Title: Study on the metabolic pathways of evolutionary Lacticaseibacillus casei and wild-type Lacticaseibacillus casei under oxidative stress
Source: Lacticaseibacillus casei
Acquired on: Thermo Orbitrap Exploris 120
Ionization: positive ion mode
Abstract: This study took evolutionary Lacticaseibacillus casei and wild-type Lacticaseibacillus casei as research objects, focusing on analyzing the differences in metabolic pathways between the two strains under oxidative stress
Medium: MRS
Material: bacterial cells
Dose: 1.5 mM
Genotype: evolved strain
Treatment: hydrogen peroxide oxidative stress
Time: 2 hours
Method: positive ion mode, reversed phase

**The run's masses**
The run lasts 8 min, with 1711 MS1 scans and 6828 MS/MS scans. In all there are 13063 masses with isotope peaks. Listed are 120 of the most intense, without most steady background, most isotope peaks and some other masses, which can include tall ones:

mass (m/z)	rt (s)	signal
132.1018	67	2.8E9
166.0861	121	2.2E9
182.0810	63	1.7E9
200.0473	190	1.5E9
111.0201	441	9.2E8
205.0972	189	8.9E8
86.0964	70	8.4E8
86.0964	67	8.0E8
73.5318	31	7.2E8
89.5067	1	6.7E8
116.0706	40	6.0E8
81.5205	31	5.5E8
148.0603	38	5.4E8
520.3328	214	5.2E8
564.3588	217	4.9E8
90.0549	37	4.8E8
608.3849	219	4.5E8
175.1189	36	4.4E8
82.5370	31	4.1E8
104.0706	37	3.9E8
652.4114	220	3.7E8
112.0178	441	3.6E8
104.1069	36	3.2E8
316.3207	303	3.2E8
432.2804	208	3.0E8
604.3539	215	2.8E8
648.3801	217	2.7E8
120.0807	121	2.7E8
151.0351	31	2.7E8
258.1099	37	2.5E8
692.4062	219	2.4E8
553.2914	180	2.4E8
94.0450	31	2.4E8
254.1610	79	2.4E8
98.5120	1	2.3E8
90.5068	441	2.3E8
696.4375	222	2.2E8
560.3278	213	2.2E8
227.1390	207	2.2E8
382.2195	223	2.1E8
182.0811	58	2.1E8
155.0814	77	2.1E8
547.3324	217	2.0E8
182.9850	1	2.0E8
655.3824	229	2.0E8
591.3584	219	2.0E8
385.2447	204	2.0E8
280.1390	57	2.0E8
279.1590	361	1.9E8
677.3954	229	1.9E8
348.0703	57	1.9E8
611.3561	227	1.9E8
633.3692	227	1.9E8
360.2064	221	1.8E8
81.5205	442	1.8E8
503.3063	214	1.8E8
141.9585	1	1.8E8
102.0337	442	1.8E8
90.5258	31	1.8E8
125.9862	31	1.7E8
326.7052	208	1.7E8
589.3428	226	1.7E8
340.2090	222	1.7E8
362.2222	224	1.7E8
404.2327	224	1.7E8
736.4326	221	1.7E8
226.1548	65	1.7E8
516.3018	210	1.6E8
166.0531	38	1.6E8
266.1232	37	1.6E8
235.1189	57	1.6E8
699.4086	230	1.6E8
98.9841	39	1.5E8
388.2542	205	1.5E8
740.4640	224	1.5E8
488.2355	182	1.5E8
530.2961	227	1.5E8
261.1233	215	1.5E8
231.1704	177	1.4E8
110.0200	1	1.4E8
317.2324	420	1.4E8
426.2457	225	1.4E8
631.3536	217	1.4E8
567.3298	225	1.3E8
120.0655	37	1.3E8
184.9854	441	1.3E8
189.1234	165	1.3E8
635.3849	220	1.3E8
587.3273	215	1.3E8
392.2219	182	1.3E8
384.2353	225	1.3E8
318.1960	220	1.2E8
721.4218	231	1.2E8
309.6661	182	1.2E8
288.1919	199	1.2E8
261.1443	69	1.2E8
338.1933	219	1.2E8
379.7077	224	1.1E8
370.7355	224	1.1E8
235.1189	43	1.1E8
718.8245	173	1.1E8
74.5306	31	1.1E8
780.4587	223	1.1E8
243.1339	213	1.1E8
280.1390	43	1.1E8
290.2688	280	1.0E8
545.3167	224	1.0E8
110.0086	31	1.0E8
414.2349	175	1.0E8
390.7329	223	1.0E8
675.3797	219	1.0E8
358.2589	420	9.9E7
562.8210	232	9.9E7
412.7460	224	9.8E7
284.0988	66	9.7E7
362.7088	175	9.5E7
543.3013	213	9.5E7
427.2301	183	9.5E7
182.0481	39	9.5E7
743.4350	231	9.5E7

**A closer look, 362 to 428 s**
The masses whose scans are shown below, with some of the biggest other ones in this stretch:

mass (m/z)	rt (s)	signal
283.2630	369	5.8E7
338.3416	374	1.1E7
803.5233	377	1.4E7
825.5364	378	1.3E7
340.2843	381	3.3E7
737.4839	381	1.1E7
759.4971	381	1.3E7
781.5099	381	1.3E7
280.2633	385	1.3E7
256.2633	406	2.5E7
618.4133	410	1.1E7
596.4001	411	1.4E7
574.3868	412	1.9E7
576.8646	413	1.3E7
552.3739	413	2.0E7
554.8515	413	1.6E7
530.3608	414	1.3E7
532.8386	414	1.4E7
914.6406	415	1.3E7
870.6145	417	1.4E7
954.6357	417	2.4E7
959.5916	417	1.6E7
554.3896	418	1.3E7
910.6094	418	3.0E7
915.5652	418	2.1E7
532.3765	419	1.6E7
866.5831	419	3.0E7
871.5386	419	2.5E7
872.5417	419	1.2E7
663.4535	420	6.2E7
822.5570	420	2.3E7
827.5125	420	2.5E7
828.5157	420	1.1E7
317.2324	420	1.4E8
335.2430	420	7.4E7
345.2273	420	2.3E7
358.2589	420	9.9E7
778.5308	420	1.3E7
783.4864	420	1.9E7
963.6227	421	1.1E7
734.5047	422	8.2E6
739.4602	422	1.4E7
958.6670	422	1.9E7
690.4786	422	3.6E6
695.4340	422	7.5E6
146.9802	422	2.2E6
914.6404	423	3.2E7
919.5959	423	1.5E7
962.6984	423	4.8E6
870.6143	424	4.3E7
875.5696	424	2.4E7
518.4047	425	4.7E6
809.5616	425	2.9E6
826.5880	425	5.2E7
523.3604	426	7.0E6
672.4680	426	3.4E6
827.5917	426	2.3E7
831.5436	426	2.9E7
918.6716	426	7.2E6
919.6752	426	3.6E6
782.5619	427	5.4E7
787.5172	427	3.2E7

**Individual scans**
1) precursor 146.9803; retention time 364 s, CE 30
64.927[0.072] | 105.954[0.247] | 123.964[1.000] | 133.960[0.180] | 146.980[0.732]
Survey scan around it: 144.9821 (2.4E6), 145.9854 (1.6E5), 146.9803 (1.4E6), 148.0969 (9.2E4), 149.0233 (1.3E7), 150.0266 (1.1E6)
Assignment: Reads as inorganic or metal-containing ion.

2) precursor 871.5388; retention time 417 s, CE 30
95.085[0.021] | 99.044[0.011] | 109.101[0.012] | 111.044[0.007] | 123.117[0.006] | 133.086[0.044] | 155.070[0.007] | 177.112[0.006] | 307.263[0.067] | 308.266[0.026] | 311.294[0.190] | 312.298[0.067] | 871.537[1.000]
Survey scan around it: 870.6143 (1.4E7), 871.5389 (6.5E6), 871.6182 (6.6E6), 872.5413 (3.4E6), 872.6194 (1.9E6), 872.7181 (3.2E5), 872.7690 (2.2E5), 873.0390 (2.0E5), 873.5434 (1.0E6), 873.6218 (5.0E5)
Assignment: Small ions: 133.086 C6H13O3+, 109.101 C8H13+, 99.044 C5H7O2+, 95.085 C7H11+. Often a marker: 133.086 (polyethylene glycol unit); isomers are possible. Formula: undetermined. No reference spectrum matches. The spectrum may be mixed.

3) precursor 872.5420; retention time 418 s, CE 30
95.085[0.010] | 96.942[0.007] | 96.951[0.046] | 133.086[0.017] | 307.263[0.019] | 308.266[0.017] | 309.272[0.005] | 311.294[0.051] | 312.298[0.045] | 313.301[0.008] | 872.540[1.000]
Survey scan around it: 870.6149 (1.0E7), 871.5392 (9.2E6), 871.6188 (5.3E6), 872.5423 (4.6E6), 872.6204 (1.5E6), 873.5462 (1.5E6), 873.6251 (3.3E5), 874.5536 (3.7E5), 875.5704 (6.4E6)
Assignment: Small ions: 133.086 C6H13O3+, 95.085 C7H11+. Often a marker: 133.086 (polyethylene glycol unit); isomers are possible. Formula: undetermined. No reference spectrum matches.

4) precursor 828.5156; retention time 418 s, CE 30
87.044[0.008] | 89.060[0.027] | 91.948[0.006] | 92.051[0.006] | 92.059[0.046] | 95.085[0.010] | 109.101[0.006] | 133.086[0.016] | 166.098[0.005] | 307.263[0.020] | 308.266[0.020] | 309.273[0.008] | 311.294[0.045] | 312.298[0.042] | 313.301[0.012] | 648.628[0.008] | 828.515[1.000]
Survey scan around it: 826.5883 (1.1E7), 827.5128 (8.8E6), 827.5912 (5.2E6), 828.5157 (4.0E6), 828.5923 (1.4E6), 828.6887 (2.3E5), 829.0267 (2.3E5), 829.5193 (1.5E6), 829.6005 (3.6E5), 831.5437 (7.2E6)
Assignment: Small ions: 166.098 C8H12N3O+, 133.086 C6H13O3+, 109.101 C8H13+, 95.085 C7H11+, 89.060 C4H9O2+, 87.044 C4H7O2+. Often a marker: 133.086 (polyethylene glycol unit), 89.060 (polyethylene glycol unit); isomers are possible. Formula: undetermined. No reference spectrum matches.

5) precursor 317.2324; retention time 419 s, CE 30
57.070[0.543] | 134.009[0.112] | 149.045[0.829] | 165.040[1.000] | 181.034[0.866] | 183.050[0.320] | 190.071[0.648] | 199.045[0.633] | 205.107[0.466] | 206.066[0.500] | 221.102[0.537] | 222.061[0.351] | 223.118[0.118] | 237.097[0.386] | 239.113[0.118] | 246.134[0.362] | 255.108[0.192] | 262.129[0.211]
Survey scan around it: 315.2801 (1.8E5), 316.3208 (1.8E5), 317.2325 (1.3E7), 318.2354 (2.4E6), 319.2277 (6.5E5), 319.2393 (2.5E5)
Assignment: Small ions: 149.045 C5H9O5+, 57.070 C4H9+. Formula: undetermined. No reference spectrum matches.

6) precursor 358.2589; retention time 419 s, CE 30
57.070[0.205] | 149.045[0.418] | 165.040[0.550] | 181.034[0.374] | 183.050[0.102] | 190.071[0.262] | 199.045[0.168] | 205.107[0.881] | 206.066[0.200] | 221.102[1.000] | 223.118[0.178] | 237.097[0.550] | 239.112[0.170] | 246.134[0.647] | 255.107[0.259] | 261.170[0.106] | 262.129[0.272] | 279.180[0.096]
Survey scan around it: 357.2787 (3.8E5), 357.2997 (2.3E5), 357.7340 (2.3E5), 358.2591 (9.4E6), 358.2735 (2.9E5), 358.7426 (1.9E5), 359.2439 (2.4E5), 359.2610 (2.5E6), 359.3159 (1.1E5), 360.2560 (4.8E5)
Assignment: Small ions: 149.045 C5H9O5+, 57.070 C4H9+. Formula: undetermined. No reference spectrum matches.

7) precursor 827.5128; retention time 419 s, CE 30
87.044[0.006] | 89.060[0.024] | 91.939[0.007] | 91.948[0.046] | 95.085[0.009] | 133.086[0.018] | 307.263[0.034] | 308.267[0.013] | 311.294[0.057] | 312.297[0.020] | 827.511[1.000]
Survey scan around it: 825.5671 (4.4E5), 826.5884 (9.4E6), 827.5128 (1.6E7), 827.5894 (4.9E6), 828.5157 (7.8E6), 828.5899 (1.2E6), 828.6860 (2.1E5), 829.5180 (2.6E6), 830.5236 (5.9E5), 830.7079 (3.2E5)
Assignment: Likely formula C42H76O14 ([M+Na]+, ion C42H76NaO14+). This ion alone may not settle the call.
Peak formulas, by exact mass:
87.044 C4H7O2+
89.060 C4H9O2+
95.085 C7H11+
133.086 C6H13O3+
307.263 C20H35O2+
311.294 C20H39O2+
827.511 precursor

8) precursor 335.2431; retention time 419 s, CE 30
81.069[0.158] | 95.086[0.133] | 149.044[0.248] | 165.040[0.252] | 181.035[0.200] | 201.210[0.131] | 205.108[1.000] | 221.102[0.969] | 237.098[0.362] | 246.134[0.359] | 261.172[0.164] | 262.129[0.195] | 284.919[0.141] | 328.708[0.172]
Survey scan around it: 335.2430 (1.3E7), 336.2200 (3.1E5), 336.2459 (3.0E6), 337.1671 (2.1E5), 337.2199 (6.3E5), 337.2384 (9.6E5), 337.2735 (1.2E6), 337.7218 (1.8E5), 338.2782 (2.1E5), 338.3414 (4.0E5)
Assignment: Small ions: 165.040 C6H5N4O2+, 149.044 C5H9O5+, 95.086 C7H11+. Formula: undetermined. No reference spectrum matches.

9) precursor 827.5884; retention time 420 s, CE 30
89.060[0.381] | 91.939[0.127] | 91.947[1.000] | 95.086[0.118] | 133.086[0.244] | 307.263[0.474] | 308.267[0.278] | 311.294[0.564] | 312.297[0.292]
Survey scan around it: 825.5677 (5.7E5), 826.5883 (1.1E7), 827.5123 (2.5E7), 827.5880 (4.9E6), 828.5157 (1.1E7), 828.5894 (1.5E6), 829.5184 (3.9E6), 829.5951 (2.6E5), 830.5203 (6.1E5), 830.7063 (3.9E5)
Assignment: Small ions: 133.086 C6H13O3+, 95.086 C7H11+, 89.060 C4H9O2+. Often a marker: 133.086 (polyethylene glycol unit), 89.060 (polyethylene glycol unit); isomers are possible. Formula: undetermined. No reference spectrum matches. The spectrum may be mixed.

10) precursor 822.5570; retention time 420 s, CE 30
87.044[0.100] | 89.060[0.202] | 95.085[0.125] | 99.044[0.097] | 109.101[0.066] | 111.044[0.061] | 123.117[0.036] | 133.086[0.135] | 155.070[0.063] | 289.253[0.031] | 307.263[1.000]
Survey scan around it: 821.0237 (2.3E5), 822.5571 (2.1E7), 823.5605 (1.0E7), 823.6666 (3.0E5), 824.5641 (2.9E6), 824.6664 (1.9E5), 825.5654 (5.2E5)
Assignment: Appears at about the same time as scan 7, and the two masses fit one molecule, C42H76O14, as [M+Na]+ there and [M+NH4]+ here. That would make the ion C42H80NO14+.
Peak formulas, by exact mass:
87.044 C4H7O2+
89.060 C4H9O2+
95.085 C7H11+
99.044 C5H7O2+
109.101 C8H13+
111.044 C6H7O2+
133.086 C6H13O3+
155.070 C8H11O3+
307.263 C20H35O2+

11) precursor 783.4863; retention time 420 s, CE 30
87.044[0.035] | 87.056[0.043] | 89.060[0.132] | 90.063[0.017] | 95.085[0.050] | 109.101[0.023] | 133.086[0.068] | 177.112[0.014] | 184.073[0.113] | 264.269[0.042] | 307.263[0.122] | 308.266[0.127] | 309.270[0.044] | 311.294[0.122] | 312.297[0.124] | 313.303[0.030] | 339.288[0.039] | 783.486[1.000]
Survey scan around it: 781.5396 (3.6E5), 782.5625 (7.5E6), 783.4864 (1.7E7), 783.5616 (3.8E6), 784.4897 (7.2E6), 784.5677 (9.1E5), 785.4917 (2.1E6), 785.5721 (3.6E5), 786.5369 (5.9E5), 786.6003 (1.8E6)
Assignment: Small ions: 133.086 C6H13O3+, 109.101 C8H13+, 95.085 C7H11+, 89.060 C4H9O2+, 87.056 C3H7N2O+, 87.044 C4H7O2+. Often a marker: 133.086 (polyethylene glycol unit), 89.060 (polyethylene glycol unit); isomers are possible. Formula: undetermined. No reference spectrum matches.

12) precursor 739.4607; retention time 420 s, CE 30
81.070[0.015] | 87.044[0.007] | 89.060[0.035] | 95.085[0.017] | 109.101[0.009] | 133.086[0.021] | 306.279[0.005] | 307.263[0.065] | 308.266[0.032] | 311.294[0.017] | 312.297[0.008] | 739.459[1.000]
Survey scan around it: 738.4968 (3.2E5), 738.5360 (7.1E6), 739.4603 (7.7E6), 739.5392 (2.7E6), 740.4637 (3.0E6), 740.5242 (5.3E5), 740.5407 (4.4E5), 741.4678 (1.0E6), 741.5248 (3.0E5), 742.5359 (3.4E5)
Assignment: Small ions: 133.086 C6H13O3+, 109.101 C8H13+, 95.085 C7H11+, 89.060 C4H9O2+, 87.044 C4H7O2+, 81.070 C6H9+. Often a marker: 133.086 (polyethylene glycol unit), 89.060 (polyethylene glycol unit); isomers are possible. Formula: undetermined. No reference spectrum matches.

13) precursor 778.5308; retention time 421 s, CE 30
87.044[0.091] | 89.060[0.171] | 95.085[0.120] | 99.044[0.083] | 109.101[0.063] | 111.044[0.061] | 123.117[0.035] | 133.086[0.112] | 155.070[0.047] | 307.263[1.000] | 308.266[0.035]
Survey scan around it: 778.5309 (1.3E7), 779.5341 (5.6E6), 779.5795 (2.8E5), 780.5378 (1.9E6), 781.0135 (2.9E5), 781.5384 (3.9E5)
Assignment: Ion formula probably C40H76NO13+.
Peak formulas, by exact mass:
87.044 C4H7O2+
89.060 C4H9O2+
95.085 C7H11+
99.044 C5H7O2+
109.101 C8H13+
111.044 C6H7O2+
133.086 C6H13O3+
155.070 C8H11O3+
307.263 C20H35O2+

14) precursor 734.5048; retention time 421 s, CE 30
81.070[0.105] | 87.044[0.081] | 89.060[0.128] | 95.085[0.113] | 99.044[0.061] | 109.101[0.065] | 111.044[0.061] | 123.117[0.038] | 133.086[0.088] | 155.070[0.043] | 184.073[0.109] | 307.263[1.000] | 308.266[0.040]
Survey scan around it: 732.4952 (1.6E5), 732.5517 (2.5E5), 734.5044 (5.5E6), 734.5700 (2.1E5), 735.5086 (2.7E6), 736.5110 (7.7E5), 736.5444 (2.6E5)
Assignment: Ion formula probably C38H72NO12+.
Peak formulas, by exact mass:
81.070 C6H9+
87.044 C4H7O2+
89.060 C4H9O2+
95.085 C7H11+
99.044 C5H7O2+
109.101 C8H13+
111.044 C6H7O2+
133.086 C6H13O3+
155.070 C8H11O3+
307.263 C20H35O2+

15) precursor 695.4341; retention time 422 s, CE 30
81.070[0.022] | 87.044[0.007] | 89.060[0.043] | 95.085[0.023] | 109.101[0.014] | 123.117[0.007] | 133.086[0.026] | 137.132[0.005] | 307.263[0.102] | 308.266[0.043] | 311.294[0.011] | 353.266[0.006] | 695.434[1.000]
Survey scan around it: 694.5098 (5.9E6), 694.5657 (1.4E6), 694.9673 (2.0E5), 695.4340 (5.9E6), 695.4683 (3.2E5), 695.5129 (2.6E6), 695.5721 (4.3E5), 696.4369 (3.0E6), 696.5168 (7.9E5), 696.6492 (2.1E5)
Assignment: Ion formula probably C36H64NaO11+. This ion alone may not settle the call.
Peak formulas, by exact mass:
81.070 C6H9+
87.044 C4H7O2+
89.060 C4H9O2+
95.085 C7H11+
109.101 C8H13+
123.117 C9H15+
133.086 C6H13O3+
137.132 C10H17+
307.263 C20H35O2+
311.294 C20H39O2+
353.266 C19H38NaO4+
695.434 precursor

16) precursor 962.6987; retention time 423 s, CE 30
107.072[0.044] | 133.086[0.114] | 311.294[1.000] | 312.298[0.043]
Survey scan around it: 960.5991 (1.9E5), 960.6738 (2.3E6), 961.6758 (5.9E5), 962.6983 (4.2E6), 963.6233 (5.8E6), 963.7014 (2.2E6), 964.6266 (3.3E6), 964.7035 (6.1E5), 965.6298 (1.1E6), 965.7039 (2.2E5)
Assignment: Likely formula C48H96O17 ([M+NH4]+, ion C48H100NO17+).
Candidates for C48H96O17 [M+NH4]+, with the chance of each:
CCCCCCCCCCCCCCCCCC(=O)OCCOCCOCCOCCOCCOCCOCCOCCOCCOCCOCCOCCOCCOCCOCCO (in silico) 0.16
not listed 0.84
Peak formulas, by exact mass:
133.086 C6H13O3+
311.294 C20H39O2+

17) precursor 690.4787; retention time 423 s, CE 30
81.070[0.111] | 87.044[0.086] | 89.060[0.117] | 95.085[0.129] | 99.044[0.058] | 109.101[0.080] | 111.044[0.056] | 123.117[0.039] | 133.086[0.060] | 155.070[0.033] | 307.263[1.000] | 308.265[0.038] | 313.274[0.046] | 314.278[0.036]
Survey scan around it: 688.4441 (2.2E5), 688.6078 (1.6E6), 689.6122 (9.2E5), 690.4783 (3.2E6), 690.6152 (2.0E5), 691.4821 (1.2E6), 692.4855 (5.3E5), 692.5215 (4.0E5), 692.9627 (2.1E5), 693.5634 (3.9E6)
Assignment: Likely formula C36H64O11 ([M+NH4]+, ion C36H68NO11+).
Peak formulas, by exact mass:
81.070 C6H9+
87.044 C4H7O2+
89.060 C4H9O2+
95.085 C7H11+
99.044 C5H7O2+
109.101 C8H13+
111.044 C6H7O2+
133.086 C6H13O3+
307.263 C20H35O2+
313.274 C19H37O3+

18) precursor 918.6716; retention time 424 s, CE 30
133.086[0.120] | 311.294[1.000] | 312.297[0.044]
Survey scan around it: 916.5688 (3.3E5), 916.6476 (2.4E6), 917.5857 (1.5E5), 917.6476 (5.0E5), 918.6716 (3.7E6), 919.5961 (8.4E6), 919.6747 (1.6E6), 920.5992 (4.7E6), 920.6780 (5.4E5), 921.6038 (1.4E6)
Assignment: [M+NH4]+ of C46H92O16; a weak lead is CCCCCCCCCCCCCCCCCC(=O)OCCOCCOCCOCCOCCOCCOCCOCCOCCOCCOCCOCCOCCOCCO or something close to it. Class: Fatty Acyls.
Peak formulas, by exact mass:
133.086 C6H13O3+
311.294 C20H39O2+

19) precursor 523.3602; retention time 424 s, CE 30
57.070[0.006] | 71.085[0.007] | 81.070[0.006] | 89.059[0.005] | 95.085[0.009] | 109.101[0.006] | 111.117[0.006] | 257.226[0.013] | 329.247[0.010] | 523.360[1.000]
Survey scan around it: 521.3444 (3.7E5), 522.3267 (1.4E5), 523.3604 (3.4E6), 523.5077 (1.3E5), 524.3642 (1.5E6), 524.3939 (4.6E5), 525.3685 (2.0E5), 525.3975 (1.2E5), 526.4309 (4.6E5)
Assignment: Likely formula C28H52O7 ([M+Na]+, ion C28H52NaO7+). Class: Fatty Acyls. This ion alone may not settle the call.
Peak formulas, by exact mass:
57.070 C4H9+
71.085 C5H11+
81.070 C6H9+
95.085 C7H11+
109.101 C8H13+
111.117 C8H15+
257.226 C19H29+
523.360 precursor

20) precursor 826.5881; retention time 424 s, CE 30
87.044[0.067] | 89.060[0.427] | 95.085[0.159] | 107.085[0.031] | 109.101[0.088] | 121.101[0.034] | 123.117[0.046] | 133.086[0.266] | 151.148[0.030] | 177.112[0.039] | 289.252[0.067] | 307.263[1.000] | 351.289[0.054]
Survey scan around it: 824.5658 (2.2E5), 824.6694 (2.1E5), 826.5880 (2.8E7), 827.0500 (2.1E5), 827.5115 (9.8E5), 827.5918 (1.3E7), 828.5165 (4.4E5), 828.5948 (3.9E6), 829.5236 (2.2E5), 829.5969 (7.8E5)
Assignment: Likely formula C42H80O14 ([M+NH4]+, ion C42H84NO14+).
Candidates for C42H80O14 [M+NH4]+, with the chance of each:
CCCCCC=CCC=CCCCCCCCC(=O)OCCOCCOCCOCCOCCOCCOCCOCCOCCOCCOCCOCCO (in silico) 0.18
not listed 0.82
Peak formulas, by exact mass:
87.044 C4H7O2+
89.060 C4H9O2+
95.085 C7H11+
109.101 C8H13+
123.117 C9H15+
133.086 C6H13O3+
289.252 C20H33O+
307.263 C20H35O2+
351.289 C22H39O3+

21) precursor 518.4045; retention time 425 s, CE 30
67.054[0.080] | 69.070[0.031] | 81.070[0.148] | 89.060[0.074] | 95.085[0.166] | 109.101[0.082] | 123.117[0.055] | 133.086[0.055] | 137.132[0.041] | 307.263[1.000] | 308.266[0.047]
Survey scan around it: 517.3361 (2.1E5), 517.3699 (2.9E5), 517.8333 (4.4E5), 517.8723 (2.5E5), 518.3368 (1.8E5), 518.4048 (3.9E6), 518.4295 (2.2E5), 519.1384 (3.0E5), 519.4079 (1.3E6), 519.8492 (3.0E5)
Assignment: Appears at about the same time as scan 19, and the two masses fit one molecule, C28H52O7, as [M+Na]+ there and [M+NH4]+ here. So this ion is probably C28H56NO7+.

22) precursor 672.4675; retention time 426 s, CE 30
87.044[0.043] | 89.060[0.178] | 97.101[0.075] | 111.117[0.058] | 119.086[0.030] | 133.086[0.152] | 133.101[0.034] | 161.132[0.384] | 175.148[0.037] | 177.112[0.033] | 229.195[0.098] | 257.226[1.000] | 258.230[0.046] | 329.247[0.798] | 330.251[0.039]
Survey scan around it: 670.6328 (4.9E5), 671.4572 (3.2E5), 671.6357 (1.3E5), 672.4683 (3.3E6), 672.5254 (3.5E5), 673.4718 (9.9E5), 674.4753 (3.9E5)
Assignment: Likely formula C36H62O10 ([M+NH4]+, ion C36H66NO10+).
Peak formulas, by exact mass:
87.044 C4H7O2+
97.101 C7H13+
111.117 C8H15+
161.132 C12H17+
229.195 C17H25+
257.226 C19H29+
329.247 C22H33O2+

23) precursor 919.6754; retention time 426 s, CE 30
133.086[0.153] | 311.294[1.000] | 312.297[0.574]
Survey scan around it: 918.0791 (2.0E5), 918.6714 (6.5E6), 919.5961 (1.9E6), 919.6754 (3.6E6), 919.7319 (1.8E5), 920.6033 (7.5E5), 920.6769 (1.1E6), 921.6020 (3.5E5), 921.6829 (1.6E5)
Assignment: [M+NH4]+ of C46H92O16; a weak lead is CCCCCCCCCCCCCCCCCC(=O)OCCOCCOCCOCCOCCOCCOCCOCCOCCOCCOCCOCCOCCOCCO or something close to it. What was isolated is the M+1 isotope of that ion.

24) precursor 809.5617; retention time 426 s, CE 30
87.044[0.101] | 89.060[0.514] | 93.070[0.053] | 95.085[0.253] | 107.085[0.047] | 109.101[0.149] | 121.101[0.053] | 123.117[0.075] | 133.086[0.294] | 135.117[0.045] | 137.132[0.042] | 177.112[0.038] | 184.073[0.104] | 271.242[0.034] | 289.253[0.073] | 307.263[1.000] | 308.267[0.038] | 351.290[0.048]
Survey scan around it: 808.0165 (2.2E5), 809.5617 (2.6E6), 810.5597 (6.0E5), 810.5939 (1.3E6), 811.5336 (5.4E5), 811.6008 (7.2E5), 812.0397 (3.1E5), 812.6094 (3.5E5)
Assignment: Appears at about the same time as scan 20, and the two masses fit one molecule, C42H80O14, as [M+NH4]+ there and [M+H]+ here. So this ion is probably C42H81O14+.
Peak formulas, by exact mass:
87.044 C4H7O2+
89.060 C4H9O2+
93.070 C7H9+
95.085 C7H11+
107.085 C8H11+
109.101 C8H13+
121.101 C9H13+
123.117 C9H15+
133.086 C6H13O3+
135.117 C10H15+
137.132 C10H17+
289.253 C20H33O+
307.263 C20H35O2+

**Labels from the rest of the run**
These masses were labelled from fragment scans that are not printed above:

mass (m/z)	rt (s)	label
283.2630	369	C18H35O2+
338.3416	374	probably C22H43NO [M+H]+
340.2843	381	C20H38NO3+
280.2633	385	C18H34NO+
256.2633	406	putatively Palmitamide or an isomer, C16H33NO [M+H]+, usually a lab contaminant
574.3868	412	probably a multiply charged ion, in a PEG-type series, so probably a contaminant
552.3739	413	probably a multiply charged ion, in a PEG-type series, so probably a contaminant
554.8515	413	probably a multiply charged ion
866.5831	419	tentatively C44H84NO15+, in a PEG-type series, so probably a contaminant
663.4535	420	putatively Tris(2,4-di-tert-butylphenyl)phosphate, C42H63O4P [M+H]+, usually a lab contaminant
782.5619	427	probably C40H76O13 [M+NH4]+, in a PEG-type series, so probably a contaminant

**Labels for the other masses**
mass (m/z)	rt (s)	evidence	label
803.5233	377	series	probably a PEG-type polymer or detergent, in a series 44.026 Da apart in neutral mass
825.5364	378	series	probably a PEG-type polymer or detergent, in a series 44.026 Da apart in neutral mass
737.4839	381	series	probably a PEG-type polymer or detergent, in a series 44.026 Da apart in neutral mass
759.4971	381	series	probably a PEG-type polymer or detergent, in a series 44.026 Da apart in neutral mass
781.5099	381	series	probably a PEG-type polymer or detergent, in a series 44.026 Da apart in neutral mass
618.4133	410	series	probably a PEG-type polymer or detergent, in a series 44.026 Da apart in neutral mass
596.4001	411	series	probably a PEG-type polymer or detergent, in a series 44.026 Da apart in neutral mass
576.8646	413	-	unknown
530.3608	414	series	probably a PEG-type polymer or detergent, in a series 44.026 Da apart in neutral mass
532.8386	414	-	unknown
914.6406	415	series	probably a PEG-type polymer or detergent, in a series 44.026 Da apart in neutral mass
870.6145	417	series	probably a PEG-type polymer or detergent, in a series 44.026 Da apart in neutral mass
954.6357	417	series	probably a PEG-type polymer or detergent, in a series 44.026 Da apart in neutral mass
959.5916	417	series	probably a PEG-type polymer or detergent, in a series 44.026 Da apart in neutral mass
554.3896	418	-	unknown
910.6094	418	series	probably a PEG-type polymer or detergent, in a series 44.026 Da apart in neutral mass
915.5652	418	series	probably a PEG-type polymer or detergent, in a series 44.026 Da apart in neutral mass
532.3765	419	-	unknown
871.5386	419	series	probably a PEG-type polymer or detergent, in a series 44.026 Da apart in neutral mass
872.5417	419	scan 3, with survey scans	probably an isotope peak of 871.5386
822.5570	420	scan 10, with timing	probably [M+NH4]+ of the molecule that gives 827.5125 (C42H76O14), in a PEG-type series, so probably a contaminant
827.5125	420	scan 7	probably C42H76O14 [M+Na]+, in a PEG-type series, so probably a contaminant
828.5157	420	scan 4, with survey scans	probably an isotope peak of 827.5125
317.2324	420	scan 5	unknown
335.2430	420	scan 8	unknown
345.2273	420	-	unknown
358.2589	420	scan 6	unknown
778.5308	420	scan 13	tentatively C40H76NO13+, in a PEG-type series, so probably a contaminant
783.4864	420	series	probably a PEG-type polymer or detergent, in a series 44.026 Da apart in neutral mass
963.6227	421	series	probably a PEG-type polymer or detergent, in a series 44.026 Da apart in neutral mass
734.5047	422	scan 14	tentatively C38H72NO12+, in a PEG-type series, so probably a contaminant
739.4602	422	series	probably a PEG-type polymer or detergent, in a series 44.026 Da apart in neutral mass
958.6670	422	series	probably a PEG-type polymer or detergent, in a series 44.026 Da apart in neutral mass
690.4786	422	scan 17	probably C36H64O11 [M+NH4]+
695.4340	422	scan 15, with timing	probably [M+Na]+ of the molecule that gives 690.4786 (C36H64O11)
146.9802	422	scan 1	probably an inorganic or metal-containing ion
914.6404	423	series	probably a PEG-type polymer or detergent, in a series 44.026 Da apart in neutral mass
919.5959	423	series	probably a PEG-type polymer or detergent, in a series 44.026 Da apart in neutral mass
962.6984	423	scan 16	probably C48H96O17 [M+NH4]+
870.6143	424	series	probably a PEG-type polymer or detergent, in a series 44.026 Da apart in neutral mass
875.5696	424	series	probably a PEG-type polymer or detergent, in a series 44.026 Da apart in neutral mass
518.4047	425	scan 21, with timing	probably [M+NH4]+ of the molecule that gives 523.3604 (C28H52O7)
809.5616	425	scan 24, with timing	probably [M+H]+ of the molecule that gives 826.5880 (C42H80O14), in a PEG-type series, so probably a contaminant
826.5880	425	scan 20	probably C42H80O14 [M+NH4]+, in a PEG-type series, so probably a contaminant
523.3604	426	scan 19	probably C28H52O7 [M+Na]+
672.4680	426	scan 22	probably C36H62O10 [M+NH4]+
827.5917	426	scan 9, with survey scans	probably an isotope peak of 826.5880
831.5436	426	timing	probably [M+Na]+ of the molecule that gives 826.5880 (C42H80O14), in a PEG-type series, so probably a contaminant
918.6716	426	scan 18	tentatively CCCCCCCCCCCCCCCCCC(=O)OCCOCCOCCOCCOCCOCCOCCOCCOCCOCCOCCOCCOCCOCCO or an isomer, C46H92O16 [M+NH4]+, usually a lab contaminant
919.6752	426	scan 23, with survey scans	probably an isotope peak of 918.6716
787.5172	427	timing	probably [M+Na]+ of the molecule that gives 782.5619 (C40H76O13), in a PEG-type series, so probably a contaminant

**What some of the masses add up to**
- At 420 s, 2 masses probably come from one molecule, C42H76O14, in a PEG-type series, so probably a contaminant: 827.5125 [M+Na]+ and 822.5570 [M+NH4]+.
- At 422 s, 2 masses probably come from one molecule, C36H64O11: 690.4786 [M+NH4]+ and 695.4340 [M+Na]+.
- At 425 s, 3 masses probably come from one molecule, C42H80O14, in a PEG-type series, so probably a contaminant: 826.5880 [M+NH4]+, 809.5616 [M+H]+ and 831.5436 [M+Na]+.
- At 426 s, 2 masses probably come from one molecule, C28H52O7: 523.3604 [M+Na]+ and 518.4047 [M+NH4]+.
- At 427 s, 2 masses probably come from one molecule, C40H76O13, in a PEG-type series, so probably a contaminant: 782.5619 [M+NH4]+ and 787.5172 [M+Na]+.